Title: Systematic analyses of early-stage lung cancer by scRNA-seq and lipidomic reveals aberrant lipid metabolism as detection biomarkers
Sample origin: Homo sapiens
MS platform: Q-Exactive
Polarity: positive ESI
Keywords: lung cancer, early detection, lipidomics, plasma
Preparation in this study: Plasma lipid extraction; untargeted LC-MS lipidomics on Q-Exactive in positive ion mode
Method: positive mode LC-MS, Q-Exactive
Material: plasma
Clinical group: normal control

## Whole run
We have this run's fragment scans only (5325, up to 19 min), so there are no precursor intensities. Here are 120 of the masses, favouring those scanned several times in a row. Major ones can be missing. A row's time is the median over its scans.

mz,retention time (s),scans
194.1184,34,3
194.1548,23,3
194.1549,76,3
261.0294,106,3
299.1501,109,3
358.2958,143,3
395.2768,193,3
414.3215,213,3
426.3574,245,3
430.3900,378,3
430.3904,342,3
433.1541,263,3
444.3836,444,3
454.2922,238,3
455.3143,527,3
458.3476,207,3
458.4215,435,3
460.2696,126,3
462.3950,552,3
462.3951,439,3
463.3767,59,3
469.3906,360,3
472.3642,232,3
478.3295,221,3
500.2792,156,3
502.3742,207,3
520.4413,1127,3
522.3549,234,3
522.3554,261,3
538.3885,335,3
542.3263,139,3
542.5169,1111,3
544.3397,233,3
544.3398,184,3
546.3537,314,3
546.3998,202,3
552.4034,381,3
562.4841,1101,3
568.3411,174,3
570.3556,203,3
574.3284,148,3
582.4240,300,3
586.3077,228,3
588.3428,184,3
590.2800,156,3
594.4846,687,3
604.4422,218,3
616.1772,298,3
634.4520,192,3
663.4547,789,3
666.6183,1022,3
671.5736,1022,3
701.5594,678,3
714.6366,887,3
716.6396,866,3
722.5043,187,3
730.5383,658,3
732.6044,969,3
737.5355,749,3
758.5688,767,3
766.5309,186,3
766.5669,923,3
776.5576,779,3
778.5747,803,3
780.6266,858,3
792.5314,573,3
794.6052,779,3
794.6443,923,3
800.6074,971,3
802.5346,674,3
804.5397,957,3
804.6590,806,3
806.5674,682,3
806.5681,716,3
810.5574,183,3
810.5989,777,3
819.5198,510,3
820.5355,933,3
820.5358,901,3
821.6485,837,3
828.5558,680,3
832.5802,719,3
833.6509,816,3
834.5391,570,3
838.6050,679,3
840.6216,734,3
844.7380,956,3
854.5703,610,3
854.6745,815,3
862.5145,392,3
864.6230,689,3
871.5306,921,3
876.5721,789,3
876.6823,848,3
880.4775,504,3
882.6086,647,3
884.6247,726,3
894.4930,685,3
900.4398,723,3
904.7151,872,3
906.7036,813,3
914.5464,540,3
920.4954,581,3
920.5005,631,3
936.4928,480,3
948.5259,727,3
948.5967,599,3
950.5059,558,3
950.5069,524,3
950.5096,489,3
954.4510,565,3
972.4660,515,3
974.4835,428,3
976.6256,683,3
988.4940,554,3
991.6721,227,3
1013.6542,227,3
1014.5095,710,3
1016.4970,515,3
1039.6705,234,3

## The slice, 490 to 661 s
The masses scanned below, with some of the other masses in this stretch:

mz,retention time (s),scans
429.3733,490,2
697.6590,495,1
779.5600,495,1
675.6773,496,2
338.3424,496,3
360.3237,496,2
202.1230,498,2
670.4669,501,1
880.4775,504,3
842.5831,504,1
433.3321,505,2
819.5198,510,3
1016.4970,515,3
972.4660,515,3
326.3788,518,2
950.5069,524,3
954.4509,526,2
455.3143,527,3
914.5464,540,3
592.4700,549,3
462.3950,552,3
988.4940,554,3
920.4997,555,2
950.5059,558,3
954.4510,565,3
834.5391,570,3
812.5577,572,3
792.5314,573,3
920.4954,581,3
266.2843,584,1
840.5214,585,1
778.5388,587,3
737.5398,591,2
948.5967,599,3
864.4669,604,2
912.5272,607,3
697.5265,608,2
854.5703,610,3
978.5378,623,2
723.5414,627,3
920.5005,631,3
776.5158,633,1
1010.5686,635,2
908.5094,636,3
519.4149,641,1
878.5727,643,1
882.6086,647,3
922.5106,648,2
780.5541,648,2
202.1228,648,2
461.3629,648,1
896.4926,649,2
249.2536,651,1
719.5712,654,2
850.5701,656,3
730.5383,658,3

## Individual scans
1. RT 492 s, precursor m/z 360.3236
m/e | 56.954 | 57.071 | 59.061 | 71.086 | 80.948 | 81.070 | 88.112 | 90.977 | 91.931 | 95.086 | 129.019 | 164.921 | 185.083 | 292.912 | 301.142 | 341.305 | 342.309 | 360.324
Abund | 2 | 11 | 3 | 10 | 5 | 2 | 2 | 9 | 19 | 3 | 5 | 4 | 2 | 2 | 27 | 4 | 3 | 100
Composition C22H43NNaO+; not identified further. Another ion of the same compound would help confirm this.

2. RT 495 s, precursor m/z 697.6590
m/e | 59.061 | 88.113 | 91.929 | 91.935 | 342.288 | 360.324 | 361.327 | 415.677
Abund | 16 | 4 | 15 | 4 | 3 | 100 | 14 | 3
Tentative composition C44H86N2NaO2+. (p = 0.64).
Annotated peaks:
m/z 360.324 C22H43NNaO+
m/z 88.113 C5H14N+
m/z 59.061 C2H7N2+

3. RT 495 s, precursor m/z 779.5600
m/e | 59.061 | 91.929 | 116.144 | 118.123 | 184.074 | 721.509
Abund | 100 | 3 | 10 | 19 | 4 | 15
Small ions: 118.123 C6H16NO+, 116.144 C7H18N+, 59.061 C2H7N2+. No formula scored well. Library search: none.

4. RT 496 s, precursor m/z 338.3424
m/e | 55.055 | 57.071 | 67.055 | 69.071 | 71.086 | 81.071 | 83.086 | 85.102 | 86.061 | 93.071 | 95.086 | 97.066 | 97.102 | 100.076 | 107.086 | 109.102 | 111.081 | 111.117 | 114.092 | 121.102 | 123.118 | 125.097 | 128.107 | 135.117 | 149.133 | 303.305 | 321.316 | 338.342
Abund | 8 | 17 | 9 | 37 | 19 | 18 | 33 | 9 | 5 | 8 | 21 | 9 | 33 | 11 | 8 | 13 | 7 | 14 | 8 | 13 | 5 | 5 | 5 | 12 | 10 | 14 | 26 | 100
C22H44NO+; most likely C22H43NO as [M+H]+. No structure assigned. (p = 0.94). Class: Fatty Acyls.
Annotated peaks:
m/z 338.342 C22H44NO+ (precursor)
m/z 321.316 C22H41O+
m/z 303.305 C22H39+
m/z 149.133 C11H17+
m/z 135.117 C10H15+
m/z 128.107 C7H14NO+
m/z 125.097 C8H13O+
m/z 123.118 C9H15+
m/z 121.102 C9H13+
m/z 114.092 C6H12NO+
m/z 111.117 C8H15+
m/z 111.081 C7H11O+
m/z 109.102 C8H13+
m/z 107.086 C8H11+
m/z 100.076 C5H10NO+
m/z 97.102 C7H13+
m/z 97.066 C6H9O+
m/z 95.086 C7H11+
m/z 93.071 C7H9+
m/z 86.061 C4H8NO+
m/z 85.102 C6H13+
m/z 83.086 C6H11+
m/z 81.071 C6H9+
m/z 71.086 C5H11+
m/z 69.071 C5H9+
m/z 67.055 C5H7+
m/z 57.071 C4H9+
m/z 55.055 C4H7+

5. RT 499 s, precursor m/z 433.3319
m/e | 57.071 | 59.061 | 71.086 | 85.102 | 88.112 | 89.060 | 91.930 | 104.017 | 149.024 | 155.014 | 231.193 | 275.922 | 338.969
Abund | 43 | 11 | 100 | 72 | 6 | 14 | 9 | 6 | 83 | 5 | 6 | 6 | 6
C27H45O4+; most likely C27H44O4 as [M+H]+. No structure assigned. (p = 0.90). Class: Benzene and substituted derivatives.
Annotated peaks:
m/z 149.024 C8H5O3+
m/z 85.102 C6H13+
m/z 71.086 C5H11+
m/z 57.071 C4H9+
Possible structures for C27H44O4 [M+H]+ (probability):
0.14 CC(C)CCCCCCCOC(=O)c1ccccc1C(=O)OCCCCCCC(C)C
0.09 2-O-decyl 1-O-nonyl benzene-1,2-dicarboxylate, CCCCCCCCCCOC(=O)c1ccccc1C(=O)OCCCCCCCCC
0.77 other

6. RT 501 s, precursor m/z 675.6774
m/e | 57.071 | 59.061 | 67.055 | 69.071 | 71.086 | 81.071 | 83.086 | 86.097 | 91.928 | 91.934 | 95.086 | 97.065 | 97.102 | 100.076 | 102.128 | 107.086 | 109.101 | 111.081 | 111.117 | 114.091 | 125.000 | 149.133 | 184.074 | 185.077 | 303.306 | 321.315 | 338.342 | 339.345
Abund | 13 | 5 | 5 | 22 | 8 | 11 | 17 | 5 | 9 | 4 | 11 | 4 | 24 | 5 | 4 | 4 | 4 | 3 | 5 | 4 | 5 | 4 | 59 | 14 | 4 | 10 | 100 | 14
Possibly a dimer of the ion at 338.342. Small ions: 111.117 C8H15+, 97.102 C7H13+, 95.086 C7H11+, 83.086 C6H11+, 81.071 C6H9+, 71.086 C5H11+, 69.071 C5H9+, 57.071 C4H9+. No formula scored well. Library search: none.

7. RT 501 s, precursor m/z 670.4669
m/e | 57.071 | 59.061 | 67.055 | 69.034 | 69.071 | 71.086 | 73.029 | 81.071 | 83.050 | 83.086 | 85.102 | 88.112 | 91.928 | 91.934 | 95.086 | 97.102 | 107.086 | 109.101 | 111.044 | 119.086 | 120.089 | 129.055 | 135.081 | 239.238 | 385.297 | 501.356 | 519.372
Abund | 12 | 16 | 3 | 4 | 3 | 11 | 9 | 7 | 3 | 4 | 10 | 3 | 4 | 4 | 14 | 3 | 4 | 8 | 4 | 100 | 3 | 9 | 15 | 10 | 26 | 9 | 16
C40H64NO7+; most likely C40H60O7 as [M+NH4]+. No structure assigned. (p = 0.80).
Annotated peaks:
m/z 519.372 C31H51O6+
m/z 501.356 C31H49O5+
m/z 385.297 C22H41O5+
m/z 239.238 C16H31O+
m/z 135.081 C9H11O+
m/z 129.055 C6H9O3+
m/z 119.086 C9H11+
m/z 111.044 C6H7O2+
m/z 109.101 C8H13+
m/z 107.086 C8H11+
m/z 95.086 C7H11+
m/z 85.102 C6H13+
m/z 81.071 C6H9+
m/z 73.029 C3H5O2+
m/z 71.086 C5H11+
m/z 69.034 C4H5O+
m/z 57.071 C4H9+

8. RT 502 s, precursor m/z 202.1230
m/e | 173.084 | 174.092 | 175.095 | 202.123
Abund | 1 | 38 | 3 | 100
[M+H]+ of C13H15NO; best candidate, uncertain: 6-ethoxy-2,4-dimethylquinoline, CCOc1ccc2nc(C)cc(C)c2c1. (p = 0.67). Class: Quinolines and derivatives.
Annotated peaks:
m/z 202.123 C13H16NO+ (precursor)
m/z 174.092 C11H12NO+
Possible structures for C13H15NO [M+H]+ (probability):
0.67 6-ethoxy-2,4-dimethylquinoline, CCOc1ccc2nc(C)cc(C)c2c1
0.33 other

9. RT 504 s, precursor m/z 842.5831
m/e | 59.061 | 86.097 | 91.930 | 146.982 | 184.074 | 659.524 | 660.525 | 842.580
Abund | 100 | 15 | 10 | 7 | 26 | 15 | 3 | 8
Small ions: 86.097 C5H12N+, 59.061 C2H7N2+. No formula scored well. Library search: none.

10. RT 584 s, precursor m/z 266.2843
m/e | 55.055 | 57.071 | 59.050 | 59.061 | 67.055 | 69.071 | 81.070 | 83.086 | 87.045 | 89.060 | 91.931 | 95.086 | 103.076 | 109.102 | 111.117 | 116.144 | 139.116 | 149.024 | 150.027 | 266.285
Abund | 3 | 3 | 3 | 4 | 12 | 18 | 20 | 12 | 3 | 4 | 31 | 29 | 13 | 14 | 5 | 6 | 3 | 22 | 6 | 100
C18H36N+; most likely C18H35N as [M+H]+. No structure assigned. (p = 0.71).
Annotated peaks:
m/z 266.285 C18H36N+ (precursor)
m/z 116.144 C7H18N+
m/z 111.117 C8H15+
m/z 109.102 C8H13+
m/z 95.086 C7H11+
m/z 83.086 C6H11+
m/z 81.070 C6H9+
m/z 69.071 C5H9+
m/z 67.055 C5H7+
m/z 57.071 C4H9+
m/z 55.055 C4H7+
Possible structures for C18H35N [M+H]+ (probability):
0.17 octadeca-9,12-dien-1-amine, CCCCCC=CCC=CCCCCCCCCN
0.83 other

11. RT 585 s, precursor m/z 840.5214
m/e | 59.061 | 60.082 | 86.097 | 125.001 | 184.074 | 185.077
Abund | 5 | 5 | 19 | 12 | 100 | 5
Tentative composition C46H76NNaO9P+. Another ion of the same compound would help confirm this. (p = 0.58).
Annotated peaks:
m/z 86.097 C5H12N+
m/z 60.082 C3H10N+

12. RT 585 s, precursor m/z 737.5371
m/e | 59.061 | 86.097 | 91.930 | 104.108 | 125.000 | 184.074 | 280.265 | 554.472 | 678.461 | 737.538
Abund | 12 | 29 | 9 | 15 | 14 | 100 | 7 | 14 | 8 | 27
Small ions: 104.108 C5H14NO+, 86.097 C5H12N+, 59.061 C2H7N2+. No formula scored well. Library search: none.

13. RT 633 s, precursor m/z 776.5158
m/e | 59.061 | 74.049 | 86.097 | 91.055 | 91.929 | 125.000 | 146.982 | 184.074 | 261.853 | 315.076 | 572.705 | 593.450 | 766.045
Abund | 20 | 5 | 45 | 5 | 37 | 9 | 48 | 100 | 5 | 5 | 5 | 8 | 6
Tentative composition C42H76NNaO8P+. A better scan would help confirm this. (p = 0.79).
Annotated peaks:
m/z 146.982 C2H5NaO4P+
m/z 91.055 C7H7+
m/z 86.097 C5H12N+

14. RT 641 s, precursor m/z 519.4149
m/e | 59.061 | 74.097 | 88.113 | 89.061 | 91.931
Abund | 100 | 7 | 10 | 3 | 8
Small ions: 88.113 C5H14N+, 74.097 C4H12N+, 59.061 C2H7N2+. Candidate ion formulas, none certain: C31H55N2O4+ 0.45. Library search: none.

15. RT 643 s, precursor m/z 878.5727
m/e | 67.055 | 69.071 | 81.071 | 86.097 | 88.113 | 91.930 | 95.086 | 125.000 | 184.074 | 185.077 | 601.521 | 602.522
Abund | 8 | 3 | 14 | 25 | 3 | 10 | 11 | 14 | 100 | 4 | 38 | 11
Tentative composition C50H82NNaO8P+. Another ion of the same compound would help confirm this. (p = 0.70).
Annotated peaks:
m/z 95.086 C7H11+
m/z 86.097 C5H12N+
m/z 81.071 C6H9+
m/z 67.055 C5H7+

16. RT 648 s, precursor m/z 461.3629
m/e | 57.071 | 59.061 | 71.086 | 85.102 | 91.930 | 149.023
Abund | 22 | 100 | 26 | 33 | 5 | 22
Composition C29H49O4+; not identified further. A better scan would help confirm this. (p = 0.94).
Annotated peaks:
m/z 149.023 C8H5O3+
m/z 85.102 C6H13+
m/z 71.086 C5H11+
m/z 57.071 C4H9+

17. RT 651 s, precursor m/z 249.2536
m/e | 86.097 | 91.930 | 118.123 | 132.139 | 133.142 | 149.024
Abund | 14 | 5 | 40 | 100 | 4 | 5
Small ions: 132.139 C7H18NO+, 118.123 C6H16NO+. No formula scored well. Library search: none.

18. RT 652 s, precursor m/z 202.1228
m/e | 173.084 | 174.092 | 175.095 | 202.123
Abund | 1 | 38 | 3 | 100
[M+H]+ of C13H15NO; best candidate, uncertain: 6-ethoxy-2,4-dimethylquinoline, CCOc1ccc2nc(C)cc(C)c2c1. (p = 0.67). Class: Quinolines and derivatives.
Annotated peaks:
m/z 202.123 C13H16NO+ (precursor)
m/z 174.092 C11H12NO+
Possible structures for C13H15NO [M+H]+ (probability):
0.67 6-ethoxy-2,4-dimethylquinoline, CCOc1ccc2nc(C)cc(C)c2c1
0.33 other

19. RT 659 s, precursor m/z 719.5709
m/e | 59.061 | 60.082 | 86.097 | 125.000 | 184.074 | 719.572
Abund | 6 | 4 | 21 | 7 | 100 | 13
C39H80N2O7P+; most likely C39H79N2O7P as [M+H]+. No structure assigned. (p = 0.86).
Annotated peaks:
m/z 719.572 C39H80N2O7P+ (precursor)
m/z 86.097 C5H12N+
m/z 60.082 C3H10N+
m/z 59.061 C2H7N2+

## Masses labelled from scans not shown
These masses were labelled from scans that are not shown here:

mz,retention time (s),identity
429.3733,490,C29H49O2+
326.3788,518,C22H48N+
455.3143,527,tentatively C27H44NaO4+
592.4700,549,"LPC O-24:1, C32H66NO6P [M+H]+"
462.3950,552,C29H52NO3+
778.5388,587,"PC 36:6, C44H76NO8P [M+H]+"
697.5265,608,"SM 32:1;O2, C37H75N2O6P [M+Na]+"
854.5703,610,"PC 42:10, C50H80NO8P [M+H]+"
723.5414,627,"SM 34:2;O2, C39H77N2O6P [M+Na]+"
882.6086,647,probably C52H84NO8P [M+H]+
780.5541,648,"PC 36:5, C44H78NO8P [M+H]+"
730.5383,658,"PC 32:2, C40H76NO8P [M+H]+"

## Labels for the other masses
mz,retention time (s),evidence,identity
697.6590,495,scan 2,tentatively C44H86N2NaO2+
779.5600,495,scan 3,no label
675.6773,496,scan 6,no label
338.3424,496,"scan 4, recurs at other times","probably C22H43NO [M+H]+ (perhaps background, or a peak's tail)"
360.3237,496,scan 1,probably C22H43NNaO+
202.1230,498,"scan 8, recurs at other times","tentatively 6-ethoxy-2,4-dimethylquinoline, C13H15NO [M+H]+ (perhaps background, or a peak's tail)"
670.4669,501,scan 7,probably C40H60O7 [M+NH4]+
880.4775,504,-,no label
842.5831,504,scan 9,no label
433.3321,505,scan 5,probably C27H44O4 [M+H]+
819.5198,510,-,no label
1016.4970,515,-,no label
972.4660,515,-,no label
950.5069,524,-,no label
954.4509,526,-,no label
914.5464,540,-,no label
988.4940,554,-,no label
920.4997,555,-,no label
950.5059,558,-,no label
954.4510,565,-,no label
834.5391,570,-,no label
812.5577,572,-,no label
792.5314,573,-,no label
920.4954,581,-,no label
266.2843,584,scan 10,probably C18H35N [M+H]+
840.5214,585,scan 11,tentatively C46H76NNaO9P+
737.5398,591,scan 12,no label
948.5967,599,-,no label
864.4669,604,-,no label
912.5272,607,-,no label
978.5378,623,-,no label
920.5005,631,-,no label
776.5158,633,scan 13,tentatively C42H76NNaO8P+
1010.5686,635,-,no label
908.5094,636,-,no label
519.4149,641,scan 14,no label
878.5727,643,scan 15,tentatively C50H82NNaO8P+
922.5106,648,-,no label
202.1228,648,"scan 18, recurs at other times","tentatively 6-ethoxy-2,4-dimethylquinoline, C13H15NO [M+H]+ (perhaps background, or a peak's tail)"
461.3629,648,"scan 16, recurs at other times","probably C29H49O4+ (perhaps background, or a peak's tail)"
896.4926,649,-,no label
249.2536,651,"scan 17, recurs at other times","no label (perhaps background, or a peak's tail)"
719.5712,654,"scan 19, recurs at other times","probably C39H79N2O7P [M+H]+ (perhaps background, or a peak's tail)"
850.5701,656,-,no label